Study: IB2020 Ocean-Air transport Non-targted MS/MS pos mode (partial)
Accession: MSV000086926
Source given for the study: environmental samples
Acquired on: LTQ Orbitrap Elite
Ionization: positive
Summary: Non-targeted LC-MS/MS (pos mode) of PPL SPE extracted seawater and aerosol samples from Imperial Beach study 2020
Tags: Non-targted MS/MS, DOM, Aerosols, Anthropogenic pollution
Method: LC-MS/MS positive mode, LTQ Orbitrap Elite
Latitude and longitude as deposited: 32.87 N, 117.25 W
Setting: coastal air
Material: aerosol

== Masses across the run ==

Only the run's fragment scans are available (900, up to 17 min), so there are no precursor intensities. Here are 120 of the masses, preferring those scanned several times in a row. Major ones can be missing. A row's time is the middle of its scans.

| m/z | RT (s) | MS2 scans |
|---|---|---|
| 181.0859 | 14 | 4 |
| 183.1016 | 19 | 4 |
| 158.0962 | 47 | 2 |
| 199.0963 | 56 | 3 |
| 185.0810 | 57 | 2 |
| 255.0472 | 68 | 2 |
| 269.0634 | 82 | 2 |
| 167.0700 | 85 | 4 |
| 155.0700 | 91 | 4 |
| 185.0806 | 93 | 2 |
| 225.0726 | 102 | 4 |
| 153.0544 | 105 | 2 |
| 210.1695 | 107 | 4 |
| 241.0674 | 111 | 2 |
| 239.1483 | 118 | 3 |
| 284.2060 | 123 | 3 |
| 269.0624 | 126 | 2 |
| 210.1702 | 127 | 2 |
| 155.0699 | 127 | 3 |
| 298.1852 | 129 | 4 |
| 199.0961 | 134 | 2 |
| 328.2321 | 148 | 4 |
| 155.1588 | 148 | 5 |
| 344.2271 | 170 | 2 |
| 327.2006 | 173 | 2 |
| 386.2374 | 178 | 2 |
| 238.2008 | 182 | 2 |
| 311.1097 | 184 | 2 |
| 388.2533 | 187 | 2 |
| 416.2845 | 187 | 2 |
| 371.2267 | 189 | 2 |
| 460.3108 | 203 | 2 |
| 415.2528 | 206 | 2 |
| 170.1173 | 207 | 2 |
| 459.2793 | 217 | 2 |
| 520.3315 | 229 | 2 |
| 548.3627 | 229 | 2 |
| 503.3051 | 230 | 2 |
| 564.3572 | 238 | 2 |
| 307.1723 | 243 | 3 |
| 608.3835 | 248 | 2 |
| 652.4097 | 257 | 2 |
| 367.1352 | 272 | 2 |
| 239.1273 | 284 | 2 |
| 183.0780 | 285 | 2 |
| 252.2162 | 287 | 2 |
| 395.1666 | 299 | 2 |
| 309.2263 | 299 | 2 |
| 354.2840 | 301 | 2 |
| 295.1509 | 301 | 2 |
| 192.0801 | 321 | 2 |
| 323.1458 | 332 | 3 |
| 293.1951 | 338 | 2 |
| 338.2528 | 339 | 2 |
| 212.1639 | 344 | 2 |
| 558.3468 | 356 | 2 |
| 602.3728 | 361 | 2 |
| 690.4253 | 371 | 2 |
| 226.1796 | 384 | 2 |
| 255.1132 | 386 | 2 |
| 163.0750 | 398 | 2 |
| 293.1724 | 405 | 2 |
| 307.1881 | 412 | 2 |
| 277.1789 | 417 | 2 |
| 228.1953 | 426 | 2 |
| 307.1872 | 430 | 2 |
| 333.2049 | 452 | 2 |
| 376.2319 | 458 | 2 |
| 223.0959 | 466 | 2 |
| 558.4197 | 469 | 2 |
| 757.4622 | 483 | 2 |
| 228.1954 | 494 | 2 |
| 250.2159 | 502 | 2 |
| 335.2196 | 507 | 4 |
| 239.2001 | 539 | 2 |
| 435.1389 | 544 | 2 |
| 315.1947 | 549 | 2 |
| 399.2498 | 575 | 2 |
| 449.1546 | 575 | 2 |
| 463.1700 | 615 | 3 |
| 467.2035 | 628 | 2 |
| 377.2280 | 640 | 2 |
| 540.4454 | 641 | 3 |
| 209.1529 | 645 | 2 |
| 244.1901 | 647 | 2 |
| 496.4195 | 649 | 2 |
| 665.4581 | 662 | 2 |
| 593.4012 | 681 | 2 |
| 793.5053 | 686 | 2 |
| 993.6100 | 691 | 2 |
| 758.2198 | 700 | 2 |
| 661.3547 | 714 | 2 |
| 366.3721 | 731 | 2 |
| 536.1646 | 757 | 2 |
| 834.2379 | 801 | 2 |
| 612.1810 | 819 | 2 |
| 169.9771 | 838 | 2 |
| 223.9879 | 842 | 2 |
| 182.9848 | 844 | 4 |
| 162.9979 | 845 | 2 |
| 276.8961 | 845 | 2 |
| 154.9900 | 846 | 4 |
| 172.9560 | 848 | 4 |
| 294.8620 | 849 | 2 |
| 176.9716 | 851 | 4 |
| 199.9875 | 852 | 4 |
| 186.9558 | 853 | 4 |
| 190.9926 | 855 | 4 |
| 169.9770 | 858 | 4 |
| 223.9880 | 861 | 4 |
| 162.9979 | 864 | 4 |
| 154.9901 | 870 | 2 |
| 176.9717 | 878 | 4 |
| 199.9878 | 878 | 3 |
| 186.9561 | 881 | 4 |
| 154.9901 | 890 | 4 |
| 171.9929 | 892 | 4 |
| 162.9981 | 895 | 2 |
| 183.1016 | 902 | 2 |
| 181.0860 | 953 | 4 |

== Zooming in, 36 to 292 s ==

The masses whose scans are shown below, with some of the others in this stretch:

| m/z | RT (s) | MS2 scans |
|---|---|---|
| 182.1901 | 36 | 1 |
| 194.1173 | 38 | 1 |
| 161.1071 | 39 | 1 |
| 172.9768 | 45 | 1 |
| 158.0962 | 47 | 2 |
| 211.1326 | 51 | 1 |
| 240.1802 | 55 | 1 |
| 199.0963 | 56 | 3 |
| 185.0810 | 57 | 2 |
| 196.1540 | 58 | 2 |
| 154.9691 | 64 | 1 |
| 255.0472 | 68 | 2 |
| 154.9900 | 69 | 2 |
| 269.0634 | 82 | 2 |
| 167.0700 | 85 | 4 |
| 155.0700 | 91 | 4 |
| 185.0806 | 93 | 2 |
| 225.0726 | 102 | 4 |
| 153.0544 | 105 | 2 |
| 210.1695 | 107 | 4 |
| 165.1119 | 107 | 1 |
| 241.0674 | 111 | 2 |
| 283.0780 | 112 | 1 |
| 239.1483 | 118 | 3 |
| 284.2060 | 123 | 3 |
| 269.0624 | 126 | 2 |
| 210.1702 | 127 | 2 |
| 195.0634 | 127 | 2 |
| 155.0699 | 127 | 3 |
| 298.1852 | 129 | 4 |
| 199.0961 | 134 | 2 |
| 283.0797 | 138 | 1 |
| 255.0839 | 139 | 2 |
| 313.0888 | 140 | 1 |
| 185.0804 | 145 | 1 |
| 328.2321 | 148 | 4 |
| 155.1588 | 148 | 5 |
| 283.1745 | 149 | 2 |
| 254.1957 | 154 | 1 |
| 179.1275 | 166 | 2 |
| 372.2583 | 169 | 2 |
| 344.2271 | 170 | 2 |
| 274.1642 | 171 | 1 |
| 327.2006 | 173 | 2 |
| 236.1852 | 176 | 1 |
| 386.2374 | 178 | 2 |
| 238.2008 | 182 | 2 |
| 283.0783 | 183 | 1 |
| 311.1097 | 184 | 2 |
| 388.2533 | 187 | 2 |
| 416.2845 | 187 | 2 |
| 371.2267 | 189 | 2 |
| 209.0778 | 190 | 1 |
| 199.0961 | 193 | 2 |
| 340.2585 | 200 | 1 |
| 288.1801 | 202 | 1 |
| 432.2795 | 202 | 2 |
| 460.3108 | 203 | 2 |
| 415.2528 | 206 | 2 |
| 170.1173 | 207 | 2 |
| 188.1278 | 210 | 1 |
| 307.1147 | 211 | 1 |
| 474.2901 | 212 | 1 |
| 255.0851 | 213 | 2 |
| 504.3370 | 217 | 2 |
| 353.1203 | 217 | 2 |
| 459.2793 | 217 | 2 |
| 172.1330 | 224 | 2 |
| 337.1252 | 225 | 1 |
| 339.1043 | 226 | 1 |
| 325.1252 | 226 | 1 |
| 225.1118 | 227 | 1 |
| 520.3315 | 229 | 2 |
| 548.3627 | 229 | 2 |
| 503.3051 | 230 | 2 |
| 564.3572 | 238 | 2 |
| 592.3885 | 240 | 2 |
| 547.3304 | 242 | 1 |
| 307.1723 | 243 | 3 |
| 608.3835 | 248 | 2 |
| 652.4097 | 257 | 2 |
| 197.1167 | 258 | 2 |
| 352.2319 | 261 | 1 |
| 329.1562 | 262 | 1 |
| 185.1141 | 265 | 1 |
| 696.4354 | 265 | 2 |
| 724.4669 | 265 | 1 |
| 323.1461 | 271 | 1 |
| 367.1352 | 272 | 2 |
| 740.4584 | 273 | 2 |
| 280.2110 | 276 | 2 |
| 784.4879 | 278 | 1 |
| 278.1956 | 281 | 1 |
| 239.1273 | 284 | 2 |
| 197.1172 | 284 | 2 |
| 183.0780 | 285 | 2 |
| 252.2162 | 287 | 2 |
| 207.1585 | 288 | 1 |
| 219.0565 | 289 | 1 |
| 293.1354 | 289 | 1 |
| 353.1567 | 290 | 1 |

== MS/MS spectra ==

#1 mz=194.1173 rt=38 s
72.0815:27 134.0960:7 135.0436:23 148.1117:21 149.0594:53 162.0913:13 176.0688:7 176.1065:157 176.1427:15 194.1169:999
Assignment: Ion C11H16NO2+, likely [M+H]+ of C11H15NO2; structure open. Confidence 0.82.
Fragment ions:
72.0815 = C4H10N+
134.0960 = C9H12N+ loss of C2H4O2
135.0436 = C8H7O2+ loss of C3H9N
148.1117 = C10H14N+ loss of CH2O2
149.0594 = C9H9O2+ loss of C2H7N
162.0913 = C10H12NO+ loss of CH4O
176.1065 = C11H14NO+ loss of H2O
194.1169 = C11H16NO2+ (precursor)

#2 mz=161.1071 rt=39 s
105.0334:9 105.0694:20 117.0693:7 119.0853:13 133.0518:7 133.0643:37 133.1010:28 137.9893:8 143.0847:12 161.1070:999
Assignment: Ion formula C10H13N2+; adduct and structure open.

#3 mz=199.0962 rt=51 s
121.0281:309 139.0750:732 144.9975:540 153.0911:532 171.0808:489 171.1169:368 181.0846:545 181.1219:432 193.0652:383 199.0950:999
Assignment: Ion formula C10H15O4+; adduct and structure open.

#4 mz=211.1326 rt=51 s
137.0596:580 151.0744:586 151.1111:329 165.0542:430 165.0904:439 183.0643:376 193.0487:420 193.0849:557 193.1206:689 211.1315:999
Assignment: Ion formula C12H19O3+; adduct and structure open. Confidence 0.99.
Fragment ions:
137.0596 = C8H9O2+ loss of C4H10O
151.0744 = C9H11O2+ loss of C3H8O
151.1111 = C10H15O+ loss of C2H4O2
165.0904 = C10H13O2+ loss of C2H6O
193.1206 = C12H17O2+ loss of H2O
211.1315 = C12H19O3+ (precursor)

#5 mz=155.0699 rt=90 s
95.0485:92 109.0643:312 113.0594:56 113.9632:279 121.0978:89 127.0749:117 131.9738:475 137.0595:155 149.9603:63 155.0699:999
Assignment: Best ion formula, uncertain: C8H11O3+. May be an in-source fragment.

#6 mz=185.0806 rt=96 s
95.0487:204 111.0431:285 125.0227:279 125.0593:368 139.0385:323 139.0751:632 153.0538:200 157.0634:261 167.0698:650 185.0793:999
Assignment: Ion C9H13O4+, likely [M+H]+ of C9H12O4; structure open. Confidence 0.82.
Fragment ions:
95.0487 = C6H7O+ loss of C3H6O3
111.0431 = C6H7O2+ loss of C3H6O2
125.0227 = C6H5O3+ loss of C3H8O
125.0593 = C7H9O2+ loss of C2H4O2
139.0385 = C7H7O3+ loss of C2H6O
139.0751 = C8H11O2+ loss of CH2O2
153.0538 = C8H9O3+ loss of CH4O
167.0698 = C9H11O3+ loss of H2O
185.0793 = C9H13O4+ (precursor)

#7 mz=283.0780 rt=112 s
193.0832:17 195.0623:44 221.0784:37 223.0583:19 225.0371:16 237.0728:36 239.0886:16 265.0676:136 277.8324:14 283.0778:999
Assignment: Ion C11H16NaO7+, likely [M+Na]+ of C11H16O7; structure open. Confidence 0.95.
Fragment ions:
193.0832 = C9H14NaO3+ loss of C2H2O4
195.0623 = C8H12NaO4+ loss of C3H4O3
221.0784 = C10H14NaO4+ loss of CH2O3
223.0583 = C11H11O5+
237.0728 = C10H14NaO5+ loss of CH2O2
239.0886 = C10H16NaO5+ loss of CO2
265.0676 = C11H14NaO6+ loss of H2O
283.0778 = C11H16NaO7+ (precursor)

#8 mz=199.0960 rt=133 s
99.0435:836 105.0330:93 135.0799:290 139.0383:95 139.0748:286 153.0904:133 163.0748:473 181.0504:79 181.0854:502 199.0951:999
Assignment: Ion C10H15O4+, likely [M+H]+ of C10H14O4; structure open. Confidence 0.86.
Fragment ions:
99.0435 = C5H7O2+
105.0330 = C7H5O+
135.0799 = C9H11O+ loss of CH2O2 + H2O
139.0383 = C7H7O3+ loss of C3H8O
139.0748 = C8H11O2+ loss of C2H4O2
153.0904 = C9H13O2+ loss of CH2O2
163.0748 = C10H11O2+ loss of 2 H2O
181.0854 = C10H13O3+ loss of H2O
199.0951 = C10H15O4+ (precursor)
Candidates for C10H14O4 [M+H]+, with the chance of each:
1-(2-methyl-5-oxooxolan-2-yl)pentane-1,4-dione, CC(=O)CCC(=O)C1(C)CCC(=O)O1 (0.20)
not listed (0.80)

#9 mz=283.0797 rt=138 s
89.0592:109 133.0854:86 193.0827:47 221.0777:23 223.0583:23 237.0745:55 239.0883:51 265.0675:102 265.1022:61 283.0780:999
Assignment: Neutral losses: CH2O2 to 237.0745, C2H4O2 to 223.0583. Fragments with one fitting formula: 133.0854 C6H13O3+, 89.0592 C4H9O2+. Possible markers: 133.0854 (polyethylene glycol unit), 89.0592 (polyethylene glycol unit).

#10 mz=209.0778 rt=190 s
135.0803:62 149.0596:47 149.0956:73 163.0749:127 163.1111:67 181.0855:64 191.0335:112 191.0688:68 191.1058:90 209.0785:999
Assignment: No annotation.

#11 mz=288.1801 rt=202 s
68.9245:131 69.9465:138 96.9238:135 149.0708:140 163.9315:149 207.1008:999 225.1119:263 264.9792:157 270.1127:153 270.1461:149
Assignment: Best ion formula, uncertain: C14H26NO5+. This scan alone may not settle the call. Confidence 0.87.
Fragment ions:
207.1008 = C12H15O3+
225.1119 = C12H17O4+
Candidates for C14H22O5 [M+NH4]+, with the chance of each:
CCOC1OC(C(=O)O)=CC(C2CC2)C1CCCO (0.17)
not listed (0.83)

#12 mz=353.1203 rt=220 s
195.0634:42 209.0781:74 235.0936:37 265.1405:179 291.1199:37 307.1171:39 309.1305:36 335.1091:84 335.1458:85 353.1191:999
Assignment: Ion C15H22NaO8+, likely [M+Na]+ of C15H22O8; structure open. Confidence 0.78.
Fragment ions:
209.0781 = C9H14NaO4+
235.0936 = C11H16NaO4+
265.1405 = C13H22NaO4+ loss of C2O4
291.1199 = C14H20NaO5+ loss of CH2O3
309.1305 = C14H22NaO6+ loss of CO2
335.1091 = C15H20NaO7+ loss of H2O
353.1191 = C15H22NaO8+ (precursor)

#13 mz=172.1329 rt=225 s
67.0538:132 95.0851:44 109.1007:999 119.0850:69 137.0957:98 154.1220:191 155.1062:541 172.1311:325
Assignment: Ion formula C9H18NO2+; adduct and structure open. Confidence 1.00. Class: Lactones.
Fragment ions:
67.0538 = C5H7+
95.0851 = C7H11+ loss of C2H7NO2
109.1007 = C8H13+ loss of CH5NO2
119.0850 = C9H11+ loss of 2 H2O + NH3
137.0957 = C9H13O+ loss of H2O + NH3
154.1220 = C9H16NO+ loss of H2O
155.1062 = C9H15O2+ loss of NH3
172.1311 = C9H18NO2+ (precursor)

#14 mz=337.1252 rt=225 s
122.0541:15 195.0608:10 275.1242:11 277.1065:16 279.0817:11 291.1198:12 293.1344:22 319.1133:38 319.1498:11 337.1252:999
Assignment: Ion C15H22NaO7+, likely [M+Na]+ of C15H22O7; structure open. Confidence 0.97.
Fragment ions:
275.1242 = C14H20NaO4+ loss of CH2O3
277.1065 = C15H17O5+
291.1198 = C14H20NaO5+ loss of CH2O2
293.1344 = C14H22NaO5+ loss of CO2
319.1133 = C15H20NaO6+ loss of H2O
337.1252 = C15H22NaO7+ (precursor)

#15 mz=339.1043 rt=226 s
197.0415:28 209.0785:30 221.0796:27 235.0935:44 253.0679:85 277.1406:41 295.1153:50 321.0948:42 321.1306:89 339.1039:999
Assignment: Ion C14H20NaO8+, likely [M+Na]+ of C14H20O8; structure open. Confidence 0.80.
Fragment ions:
197.0415 = C7H10NaO5+
209.0785 = C9H14NaO4+
221.0796 = C12H13O4+
235.0935 = C11H16NaO4+
253.0679 = C10H14NaO6+ loss of C4H6O2
339.1039 = C14H20NaO8+ (precursor)

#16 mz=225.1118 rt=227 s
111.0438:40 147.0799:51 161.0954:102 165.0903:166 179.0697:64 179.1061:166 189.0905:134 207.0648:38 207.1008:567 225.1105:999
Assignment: Ion C12H17O4+, likely [M+H]+ of C12H16O4; structure open. Confidence 0.92.
Fragment ions:
111.0438 = C6H7O2+
147.0799 = C10H11O+ loss of C2H6O3
161.0954 = C11H13O+ loss of CH2O2 + H2O
165.0903 = C10H13O2+ loss of C2H4O2
179.0697 = C10H11O3+ loss of C2H6O
179.1061 = C11H15O2+ loss of CH2O2
189.0905 = C12H13O2+ loss of 2 H2O
207.1008 = C12H15O3+ loss of H2O
225.1105 = C12H17O4+ (precursor)

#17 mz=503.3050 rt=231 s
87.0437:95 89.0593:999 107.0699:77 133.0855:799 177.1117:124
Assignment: [M+H]+, C22H46O12, OCCOCCOCCOCCOCCOCCOCCOCCOCCOCCOCCO, undecaethylene glycol [level 2]. Belongs to Organic oxygen compounds > Organooxygen compounds.
Fragment ions:
87.0437 = C4H7O2+
89.0593 = C4H9O2+ (piece *CCOCCO)
107.0699 = C4H11O3+ (piece *OCCOCCO)
133.0855 = C6H13O3+ (piece *CCOCCOCCO)
177.1117 = C8H17O4+ (piece *CCOCCOCCOCCO)

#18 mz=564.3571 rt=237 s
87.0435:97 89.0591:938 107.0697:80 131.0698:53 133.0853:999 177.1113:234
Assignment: C24H50O13, [M+NH4]+: dodecaethylene glycol or an isomer (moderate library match). C(COCCOCCOCCOCCOCCOCCOCCO)OCCOCCOCCOCCO. (Organic oxygen compounds > Organooxygen compounds).
Fragment ions:
87.0435 = C4H7O2+
89.0591 = C4H9O2+
131.0698 = C6H11O3+
133.0853 = C6H13O3+
177.1113 = C8H17O4+

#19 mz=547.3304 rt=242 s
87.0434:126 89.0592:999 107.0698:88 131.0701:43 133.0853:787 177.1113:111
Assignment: Elutes with scan 18, and together they fit one molecule, C24H50O13, as [M+NH4]+ there and [M+H]+ here. [M+H]+ of C24H50O13, probably dodecaethylene glycol, OCCOCCOCCOCCOCCOCCOCCOCCOCCOCCOCCOCCO. Confidence 0.83. Class: Organooxygen compounds.
Fragment ions:
87.0434 = C4H7O2+
89.0592 = C4H9O2+ (piece *CCOCCO)
107.0698 = C4H11O3+ (piece *OCCOCCO)
131.0701 = C6H11O3+
133.0853 = C6H13O3+ (piece *CCOCCOCCO)
177.1113 = C8H17O4+ (piece *CCOCCOCCOCCO)
Candidates for C24H50O13 [M+H]+, with the chance of each:
dodecaethylene glycol, OCCOCCOCCOCCOCCOCCOCCOCCOCCOCCOCCOCCO (0.83)
not listed (0.17)

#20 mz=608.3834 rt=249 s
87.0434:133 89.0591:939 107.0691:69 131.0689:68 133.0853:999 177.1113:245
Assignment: [M+NH4]+ of C26H54O14: HO-PEG13-OH, OCCOCCOCCOCCOCCOCCOCCOCCOCCOCCOCCOCCOCCO. Confidence 0.96. Class: Organooxygen compounds.
Fragment ions:
87.0434 = C4H7O2+
89.0591 = C4H9O2+ (piece *CCOCCO)
107.0691 = C4H11O3+ (piece *OCCOCCO)
131.0689 = C6H11O3+
133.0853 = C6H13O3+ (piece *CCOCCOCCO)
177.1113 = C8H17O4+ (piece *CCOCCOCCOCCO)
Candidates for C26H54O14 [M+NH4]+, with the chance of each:
HO-PEG13-OH, OCCOCCOCCOCCOCCOCCOCCOCCOCCOCCOCCOCCOCCO (0.96)
not listed (0.04)

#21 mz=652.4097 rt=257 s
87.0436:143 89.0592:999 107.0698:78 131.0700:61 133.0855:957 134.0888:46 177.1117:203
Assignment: C28H58O15, [M+NH4]+: HO-PEG14-OH or an isomer (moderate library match). C(COCCOCCOCCOCCOCCO)OCCOCCOCCOCCOCCOCCOCCOCCO.
Fragment ions:
87.0436 = C4H7O2+
89.0592 = C4H9O2+
131.0700 = C6H11O3+
133.0855 = C6H13O3+
177.1117 = C8H17O4+

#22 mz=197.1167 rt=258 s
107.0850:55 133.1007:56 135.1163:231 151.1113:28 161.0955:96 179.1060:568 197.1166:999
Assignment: Loliolide, C11H16O3, [M+H]+, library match (level 2). SMILES C1(C)(C)CC(O)CC2(C)OC(=O)C=C12. Class: Benzofurans.
Fragment ions:
107.0850 = C8H11+ loss of C3H6O3
133.1007 = C10H13+ loss of CH2O2 + H2O
135.1163 = C10H15+ loss of CH2O3
151.1113 = C10H15O+ loss of CH2O2
161.0955 = C11H13O+ loss of 2 H2O
179.1060 = C11H15O2+ loss of H2O
197.1166 = C11H17O3+ (precursor)

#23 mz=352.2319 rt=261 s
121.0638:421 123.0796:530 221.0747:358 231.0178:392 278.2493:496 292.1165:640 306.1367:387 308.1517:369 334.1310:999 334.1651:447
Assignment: Best ion formula, uncertain: C16H34NO7+. This ion alone may not settle the call.

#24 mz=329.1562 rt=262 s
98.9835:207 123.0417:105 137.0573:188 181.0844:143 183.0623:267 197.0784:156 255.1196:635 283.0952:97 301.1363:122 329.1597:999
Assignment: Unknown.

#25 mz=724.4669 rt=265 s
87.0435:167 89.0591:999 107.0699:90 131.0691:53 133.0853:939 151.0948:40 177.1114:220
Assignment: Best ion formula, uncertain: C32H70NO16+. Confidence 0.59.
Fragment ions:
87.0435 = C4H7O2+
89.0591 = C4H9O2+
107.0699 = C4H11O3+
131.0691 = C6H11O3+
133.0853 = C6H13O3+
177.1114 = C8H17O4+
Candidates for C32H66O16 [M+NH4]+, with the chance of each:
OCCOCCOCCOCCOCCOCCOCCOCCCCOCCOCCOCCOCCOCCOCCOCCO (in silico) (0.11)
CCOCCOCCOCCOCCOCCOCCOCCOCCOCCOCCOCCOCCOCCOCCOCCO (0.04)
not listed (0.85)

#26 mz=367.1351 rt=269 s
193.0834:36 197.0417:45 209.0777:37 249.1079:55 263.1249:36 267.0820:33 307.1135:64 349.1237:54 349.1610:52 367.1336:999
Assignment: Ion C16H24NaO8+, likely [M+Na]+ of C16H24O8; structure open. Confidence 0.86.
Fragment ions:
193.0834 = C9H14NaO3+
197.0417 = C7H10NaO5+
209.0777 = C9H14NaO4+
249.1079 = C12H18NaO4+
263.1249 = C13H20NaO4+
267.0820 = C11H16NaO6+
307.1135 = C14H20NaO6+ loss of C2H4O2
349.1237 = C16H22NaO7+ loss of H2O
367.1336 = C16H24NaO8+ (precursor)

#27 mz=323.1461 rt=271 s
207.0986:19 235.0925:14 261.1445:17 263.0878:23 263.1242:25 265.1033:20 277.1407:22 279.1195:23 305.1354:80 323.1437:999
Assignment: Best ion formula, uncertain: C15H24NaO6+. Confidence 0.66.
Fragment ions:
207.0986 = C10H16NaO3+
235.0925 = C11H16NaO4+ loss of C4H8O2
261.1445 = C14H22NaO3+ loss of CH2O3
263.0878 = C12H16NaO5+ loss of C3H8O
263.1242 = C13H20NaO4+ loss of C2H4O2
265.1033 = C12H18NaO5+ loss of C3H6O
277.1407 = C14H22NaO4+ loss of CH2O2
279.1195 = C13H20NaO5+ loss of C2H4O
305.1354 = C15H22NaO5+ loss of H2O
323.1437 = C15H24NaO6+ (precursor)

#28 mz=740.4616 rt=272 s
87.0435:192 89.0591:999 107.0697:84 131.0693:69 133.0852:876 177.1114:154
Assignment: [M+NH4]+ of C32H66O17, probably HO-PEG16-OH, OCCOCCOCCOCCOCCOCCOCCOCCOCCOCCOCCOCCOCCOCCOCCOCCO. Confidence 0.84. Class: Organooxygen compounds.
Fragment ions:
87.0435 = C4H7O2+
89.0591 = C4H9O2+ (piece *CCOCCO)
107.0697 = C4H11O3+ (piece *OCCOCCO)
131.0693 = C6H11O3+
133.0852 = C6H13O3+ (piece *CCOCCOCCO)
177.1114 = C8H17O4+ (piece *CCOCCOCCOCCO)
Candidates for C32H66O17 [M+NH4]+, with the chance of each:
HO-PEG16-OH, OCCOCCOCCOCCOCCOCCOCCOCCOCCOCCOCCOCCOCCOCCOCCOCCO (0.84)
not listed (0.16)

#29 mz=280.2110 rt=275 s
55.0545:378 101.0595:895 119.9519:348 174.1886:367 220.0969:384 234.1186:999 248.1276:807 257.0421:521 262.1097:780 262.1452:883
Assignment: Best ion formula, uncertain: C13H30NO5+. The call may need more than this one scan.

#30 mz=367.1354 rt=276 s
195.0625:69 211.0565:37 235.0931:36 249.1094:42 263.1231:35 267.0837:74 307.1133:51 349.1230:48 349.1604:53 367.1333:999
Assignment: Ion formula C16H24NaO8+; adduct and structure open. Confidence 0.97.
Fragment ions:
195.0625 = C8H12NaO4+
211.0565 = C8H12NaO5+
235.0931 = C11H16NaO4+
249.1094 = C12H18NaO4+
267.0837 = C11H16NaO6+
307.1133 = C14H20NaO6+ loss of C2H4O2
367.1333 = C16H24NaO8+ (precursor)

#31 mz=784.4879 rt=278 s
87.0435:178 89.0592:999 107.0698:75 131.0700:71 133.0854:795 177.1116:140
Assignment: [M+NH4]+ of C34H70O18, probably HO-PEG17-OH, OCCOCCOCCOCCOCCOCCOCCOCCOCCOCCOCCOCCOCCOCCOCCOCCOCCO. Confidence 0.87. Class: Organooxygen compounds.
Fragment ions:
87.0435 = C4H7O2+
89.0592 = C4H9O2+ (piece *CCOCCO)
107.0698 = C4H11O3+ (piece *OCCOCCO)
131.0700 = C6H11O3+
133.0854 = C6H13O3+ (piece *CCOCCOCCO)
177.1116 = C8H17O4+ (piece *CCOCCOCCOCCO)
Candidates for C34H70O18 [M+NH4]+, with the chance of each:
HO-PEG17-OH, OCCOCCOCCOCCOCCOCCOCCOCCOCCOCCOCCOCCOCCOCCOCCOCCOCCO (0.87)
not listed (0.13)

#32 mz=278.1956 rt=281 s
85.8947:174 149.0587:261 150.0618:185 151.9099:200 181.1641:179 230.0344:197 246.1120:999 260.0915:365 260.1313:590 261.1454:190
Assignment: Best ion formula, uncertain: C13H28NO5+. The call may need more than this one scan.

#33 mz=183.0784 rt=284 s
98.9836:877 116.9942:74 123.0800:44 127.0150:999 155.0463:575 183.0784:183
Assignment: [M+H]+ of C6H15O4P: Triethyl phosphate, CCOP(=O)(OCC)OCC. Confidence 0.97. Class: Organic phosphoric acids and derivatives.
Fragment ions:
98.9836 = H4O4P+ loss of C6H12
127.0150 = C2H8O4P+ loss of C4H8
155.0463 = C4H12O4P+ loss of C2H4
183.0784 = C6H16O4P+ (precursor)
Candidates for C6H15O4P [M+H]+, with the chance of each:
Triethyl phosphate, CCOP(=O)(OCC)OCC (0.97)
not listed (0.03)

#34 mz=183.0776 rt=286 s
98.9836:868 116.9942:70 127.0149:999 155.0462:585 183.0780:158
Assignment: [M+H]+ of C6H15O4P: Triethyl phosphate, CCOP(=O)(OCC)OCC. Confidence 0.97. Class: Organic phosphoric acids and derivatives.
Fragment ions:
98.9836 = H4O4P+ loss of C6H12
127.0149 = C2H8O4P+ loss of C4H8
155.0462 = C4H12O4P+ loss of C2H4
183.0780 = C6H16O4P+ (precursor)
Candidates for C6H15O4P [M+H]+, with the chance of each:
Triethyl phosphate, CCOP(=O)(OCC)OCC (0.97)
not listed (0.03)

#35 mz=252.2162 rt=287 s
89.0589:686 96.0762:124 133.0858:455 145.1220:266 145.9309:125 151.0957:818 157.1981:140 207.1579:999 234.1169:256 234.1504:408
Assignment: Ion C12H30NO4+, likely [M+NH4]+ of C12H26O4; structure open. Confidence 0.91. Class: Organooxygen compounds.
Fragment ions:
89.0589 = C4H9O2+
133.0858 = C6H13O3+
151.0957 = C6H15O4+
207.1579 = C10H23O4+ loss of C2H7N

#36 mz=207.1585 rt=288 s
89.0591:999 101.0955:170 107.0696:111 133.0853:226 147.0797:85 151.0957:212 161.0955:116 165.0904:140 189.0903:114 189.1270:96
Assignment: Tentatively Triethylene glycol monobutyl ether, CCCCOCCOCCOCCO (C10H22O4, [M+H]+). Confidence 0.64. Class: Organooxygen compounds.
Fragment ions:
89.0591 = C4H9O2+
101.0955 = C6H13O+
107.0696 = C4H11O3+
133.0853 = C6H13O3+ loss of C4H10O
151.0957 = C6H15O4+ loss of C4H8
Candidates for C10H22O4 [M+H]+, with the chance of each:
Triethylene glycol monobutyl ether, CCCCOCCOCCOCCO (0.64)
not listed (0.36)

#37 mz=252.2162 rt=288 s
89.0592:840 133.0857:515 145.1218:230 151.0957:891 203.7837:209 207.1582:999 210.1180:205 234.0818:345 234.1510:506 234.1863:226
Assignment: Ion C12H30NO4+, likely [M+NH4]+ of C12H26O4; structure open. Confidence 0.90. Class: Organooxygen compounds.
Fragment ions:
89.0592 = C4H9O2+
133.0857 = C6H13O3+
151.0957 = C6H15O4+
207.1582 = C10H23O4+ loss of C2H7N

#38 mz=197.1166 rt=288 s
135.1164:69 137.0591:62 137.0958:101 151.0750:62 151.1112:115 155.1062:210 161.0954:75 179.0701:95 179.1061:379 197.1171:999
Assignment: Ion C11H17O3+, likely [M+H]+ of C11H16O3; structure open. Confidence 0.90.
Fragment ions:
135.1164 = C10H15+ loss of CH2O3
137.0591 = C8H9O2+ loss of C3H8O
137.0958 = C9H13O+ loss of C2H4O2
151.0750 = C9H11O2+ loss of C2H6O
151.1112 = C10H15O+ loss of CH2O2
155.1062 = C9H15O2+ loss of C2H2O
161.0954 = C11H13O+ loss of 2 H2O
179.1061 = C11H15O2+ loss of H2O
197.1171 = C11H17O3+ (precursor)
Candidates for C11H16O3 [M+H]+, with the chance of each:
Loliolide, CC1(C)CC(O)CC2(C)OC(=O)C=C12 (0.21)
not listed (0.79)

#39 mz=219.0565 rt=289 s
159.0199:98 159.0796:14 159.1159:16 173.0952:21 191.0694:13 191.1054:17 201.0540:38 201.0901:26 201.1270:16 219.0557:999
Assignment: Best ion formula, uncertain: C12H12O2P+.

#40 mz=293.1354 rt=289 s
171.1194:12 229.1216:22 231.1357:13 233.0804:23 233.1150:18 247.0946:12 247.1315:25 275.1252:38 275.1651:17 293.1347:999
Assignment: Ion formula C14H22NaO5+; adduct and structure open. This ion alone may not settle the call.

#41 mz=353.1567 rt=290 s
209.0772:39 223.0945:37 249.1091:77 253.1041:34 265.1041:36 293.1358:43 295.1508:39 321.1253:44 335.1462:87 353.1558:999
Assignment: Best ion formula, uncertain: C16H26NaO7+. Confidence 0.56.
Fragment ions:
209.0772 = C9H14NaO4+
249.1091 = C12H18NaO4+
253.1041 = C11H18NaO5+
265.1041 = C12H18NaO5+ loss of C4H8O2
293.1358 = C14H22NaO5+ loss of C2H4O2
295.1508 = C14H24NaO5+ loss of C2H2O2
335.1462 = C16H24NaO6+ loss of H2O
353.1558 = C16H26NaO7+ (precursor)

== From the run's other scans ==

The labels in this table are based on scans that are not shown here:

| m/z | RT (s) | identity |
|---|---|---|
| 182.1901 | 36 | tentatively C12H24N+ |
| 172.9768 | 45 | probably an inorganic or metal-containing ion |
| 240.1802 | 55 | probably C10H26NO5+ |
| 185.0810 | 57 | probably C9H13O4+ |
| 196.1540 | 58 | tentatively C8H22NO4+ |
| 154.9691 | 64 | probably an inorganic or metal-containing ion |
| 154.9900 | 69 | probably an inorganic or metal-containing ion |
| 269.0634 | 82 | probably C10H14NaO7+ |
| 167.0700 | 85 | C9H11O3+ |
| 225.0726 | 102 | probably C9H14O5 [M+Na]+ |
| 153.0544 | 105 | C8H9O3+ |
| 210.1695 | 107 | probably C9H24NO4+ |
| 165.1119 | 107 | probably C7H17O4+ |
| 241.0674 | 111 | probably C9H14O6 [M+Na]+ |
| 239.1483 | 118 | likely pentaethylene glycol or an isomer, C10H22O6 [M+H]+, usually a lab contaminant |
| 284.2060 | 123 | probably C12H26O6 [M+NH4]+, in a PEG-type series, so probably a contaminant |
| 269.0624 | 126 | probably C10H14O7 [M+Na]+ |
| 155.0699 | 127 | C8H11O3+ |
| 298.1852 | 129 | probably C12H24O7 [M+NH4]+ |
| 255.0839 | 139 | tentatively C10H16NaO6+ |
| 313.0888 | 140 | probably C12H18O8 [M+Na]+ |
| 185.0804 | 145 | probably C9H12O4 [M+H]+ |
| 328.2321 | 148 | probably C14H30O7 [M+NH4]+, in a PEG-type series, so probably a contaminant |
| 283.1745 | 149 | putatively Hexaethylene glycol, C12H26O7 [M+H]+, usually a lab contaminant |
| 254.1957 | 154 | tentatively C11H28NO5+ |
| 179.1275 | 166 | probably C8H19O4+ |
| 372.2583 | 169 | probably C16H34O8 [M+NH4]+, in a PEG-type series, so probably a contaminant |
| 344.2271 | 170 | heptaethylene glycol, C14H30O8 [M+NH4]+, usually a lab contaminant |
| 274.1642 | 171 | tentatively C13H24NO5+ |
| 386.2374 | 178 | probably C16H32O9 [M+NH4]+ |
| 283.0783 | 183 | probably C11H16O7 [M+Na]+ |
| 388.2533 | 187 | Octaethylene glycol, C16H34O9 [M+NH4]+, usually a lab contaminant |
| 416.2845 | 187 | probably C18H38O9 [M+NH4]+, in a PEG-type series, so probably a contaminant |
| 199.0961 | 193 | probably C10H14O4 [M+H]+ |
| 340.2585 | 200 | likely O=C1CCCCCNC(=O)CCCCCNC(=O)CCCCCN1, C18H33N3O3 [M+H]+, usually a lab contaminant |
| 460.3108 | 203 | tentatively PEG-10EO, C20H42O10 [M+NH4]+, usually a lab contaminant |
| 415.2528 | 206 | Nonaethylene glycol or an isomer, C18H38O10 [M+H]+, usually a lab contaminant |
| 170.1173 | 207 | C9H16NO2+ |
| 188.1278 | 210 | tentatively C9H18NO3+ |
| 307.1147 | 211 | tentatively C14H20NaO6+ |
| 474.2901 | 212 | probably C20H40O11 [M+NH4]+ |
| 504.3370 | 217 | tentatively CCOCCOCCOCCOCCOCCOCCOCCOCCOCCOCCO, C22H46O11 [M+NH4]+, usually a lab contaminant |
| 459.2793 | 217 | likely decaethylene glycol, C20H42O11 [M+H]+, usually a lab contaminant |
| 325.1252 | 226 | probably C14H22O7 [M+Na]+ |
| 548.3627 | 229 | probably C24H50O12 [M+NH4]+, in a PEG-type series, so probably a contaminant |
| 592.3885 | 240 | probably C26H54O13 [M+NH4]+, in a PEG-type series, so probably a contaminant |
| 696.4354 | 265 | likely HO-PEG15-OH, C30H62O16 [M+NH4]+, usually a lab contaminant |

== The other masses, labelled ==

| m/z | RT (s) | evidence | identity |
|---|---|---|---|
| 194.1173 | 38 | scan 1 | probably C11H15NO2 [M+H]+ |
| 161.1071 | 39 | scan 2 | probably C10H13N2+ |
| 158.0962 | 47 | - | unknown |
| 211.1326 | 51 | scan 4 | C12H19O3+ |
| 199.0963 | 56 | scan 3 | probably C10H15O4+ |
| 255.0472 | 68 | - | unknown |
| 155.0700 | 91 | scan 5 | tentatively C8H11O3+ |
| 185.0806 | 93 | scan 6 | probably C9H12O4 [M+H]+ |
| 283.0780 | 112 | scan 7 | probably C11H16O7 [M+Na]+ |
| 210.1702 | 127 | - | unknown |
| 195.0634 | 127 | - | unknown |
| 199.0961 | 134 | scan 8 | probably C10H14O4 [M+H]+ |
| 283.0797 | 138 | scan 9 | unknown |
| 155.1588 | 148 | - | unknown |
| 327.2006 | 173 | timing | probably [M+H]+ of the molecule that gives 344.2271 (heptaethylene glycol), usually a lab contaminant |
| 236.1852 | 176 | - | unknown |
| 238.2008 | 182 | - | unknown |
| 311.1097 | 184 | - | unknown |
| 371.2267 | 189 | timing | probably [M+H]+ of the molecule that gives 388.2533 (Octaethylene glycol), usually a lab contaminant |
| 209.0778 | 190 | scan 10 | unknown |
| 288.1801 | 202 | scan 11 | tentatively C14H26NO5+ |
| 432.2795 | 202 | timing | probably [M+NH4]+ of the molecule that gives 415.2528 (Nonaethylene glycol or an isomer), usually a lab contaminant |
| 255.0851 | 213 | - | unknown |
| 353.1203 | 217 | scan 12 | probably C15H22O8 [M+Na]+ |
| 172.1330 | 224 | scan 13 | C9H18NO2+ |
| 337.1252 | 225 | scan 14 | probably C15H22O7 [M+Na]+ |
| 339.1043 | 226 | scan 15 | probably C14H20O8 [M+Na]+ |
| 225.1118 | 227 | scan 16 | probably C12H16O4 [M+H]+ |
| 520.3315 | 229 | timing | probably [M+NH4]+ of the molecule that gives 503.3051 (putatively undecaethylene glycol), usually a lab contaminant |
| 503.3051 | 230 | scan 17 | putatively undecaethylene glycol, C22H46O12 [M+H]+, usually a lab contaminant |
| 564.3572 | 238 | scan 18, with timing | probably [M+NH4]+ of the molecule that gives 547.3304 (likely dodecaethylene glycol), usually a lab contaminant |
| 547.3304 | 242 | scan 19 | likely dodecaethylene glycol, C24H50O13 [M+H]+, usually a lab contaminant |
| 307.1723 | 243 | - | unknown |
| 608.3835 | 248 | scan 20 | HO-PEG13-OH, C26H54O14 [M+NH4]+, usually a lab contaminant |
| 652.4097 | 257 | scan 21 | tentatively HO-PEG14-OH or an isomer, C28H58O15 [M+NH4]+, usually a lab contaminant |
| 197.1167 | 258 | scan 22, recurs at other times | putatively Loliolide, C11H16O3 [M+H]+ (perhaps background, or a peak's tail) |
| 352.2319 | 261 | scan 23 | tentatively C16H34NO7+ |
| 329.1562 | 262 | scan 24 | unknown |
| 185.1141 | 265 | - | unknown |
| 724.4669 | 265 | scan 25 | tentatively C32H70NO16+ |
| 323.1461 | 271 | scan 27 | tentatively C15H24NaO6+ |
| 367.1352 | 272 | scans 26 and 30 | probably C16H24O8 [M+Na]+ |
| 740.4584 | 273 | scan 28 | likely HO-PEG16-OH, C32H66O17 [M+NH4]+, usually a lab contaminant |
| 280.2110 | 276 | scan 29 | tentatively C13H30NO5+ |
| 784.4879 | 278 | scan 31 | likely HO-PEG17-OH, C34H70O18 [M+NH4]+, usually a lab contaminant |
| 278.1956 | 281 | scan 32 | tentatively C13H28NO5+ |
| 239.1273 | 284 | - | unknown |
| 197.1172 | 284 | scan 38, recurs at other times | probably C11H16O3 [M+H]+ (perhaps background, or a peak's tail) |
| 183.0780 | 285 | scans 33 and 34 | Triethyl phosphate, C6H15O4P [M+H]+, usually a lab contaminant |
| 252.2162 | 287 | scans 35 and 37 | probably C12H26O4 [M+NH4]+ |
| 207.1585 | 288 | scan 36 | tentatively Triethylene glycol monobutyl ether, C10H22O4 [M+H]+, usually a lab contaminant |
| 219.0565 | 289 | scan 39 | tentatively C12H12O2P+ |
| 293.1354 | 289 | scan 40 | probably C14H22NaO5+ |
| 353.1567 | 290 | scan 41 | tentatively C16H26NaO7+ |

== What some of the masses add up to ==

- At 170 s, 2 masses probably come from one molecule, heptaethylene glycol (C14H30O8), usually a lab contaminant: 344.2271 [M+NH4]+ and 327.2006 [M+H]+.
- At 187 s, 2 masses probably come from one molecule, Octaethylene glycol (C16H34O9), usually a lab contaminant: 388.2533 [M+NH4]+ and 371.2267 [M+H]+.
- At 206 s, 2 masses probably come from one molecule, Nonaethylene glycol or an isomer (C18H38O10), usually a lab contaminant: 415.2528 [M+H]+ and 432.2795 [M+NH4]+.
- At 230 s, 2 masses probably come from one molecule, putatively undecaethylene glycol (C22H46O12), usually a lab contaminant: 503.3051 [M+H]+ and 520.3315 [M+NH4]+.
- At 242 s, 2 masses probably come from one molecule, likely dodecaethylene glycol (C24H50O13), usually a lab contaminant: 547.3304 [M+H]+ and 564.3572 [M+NH4]+.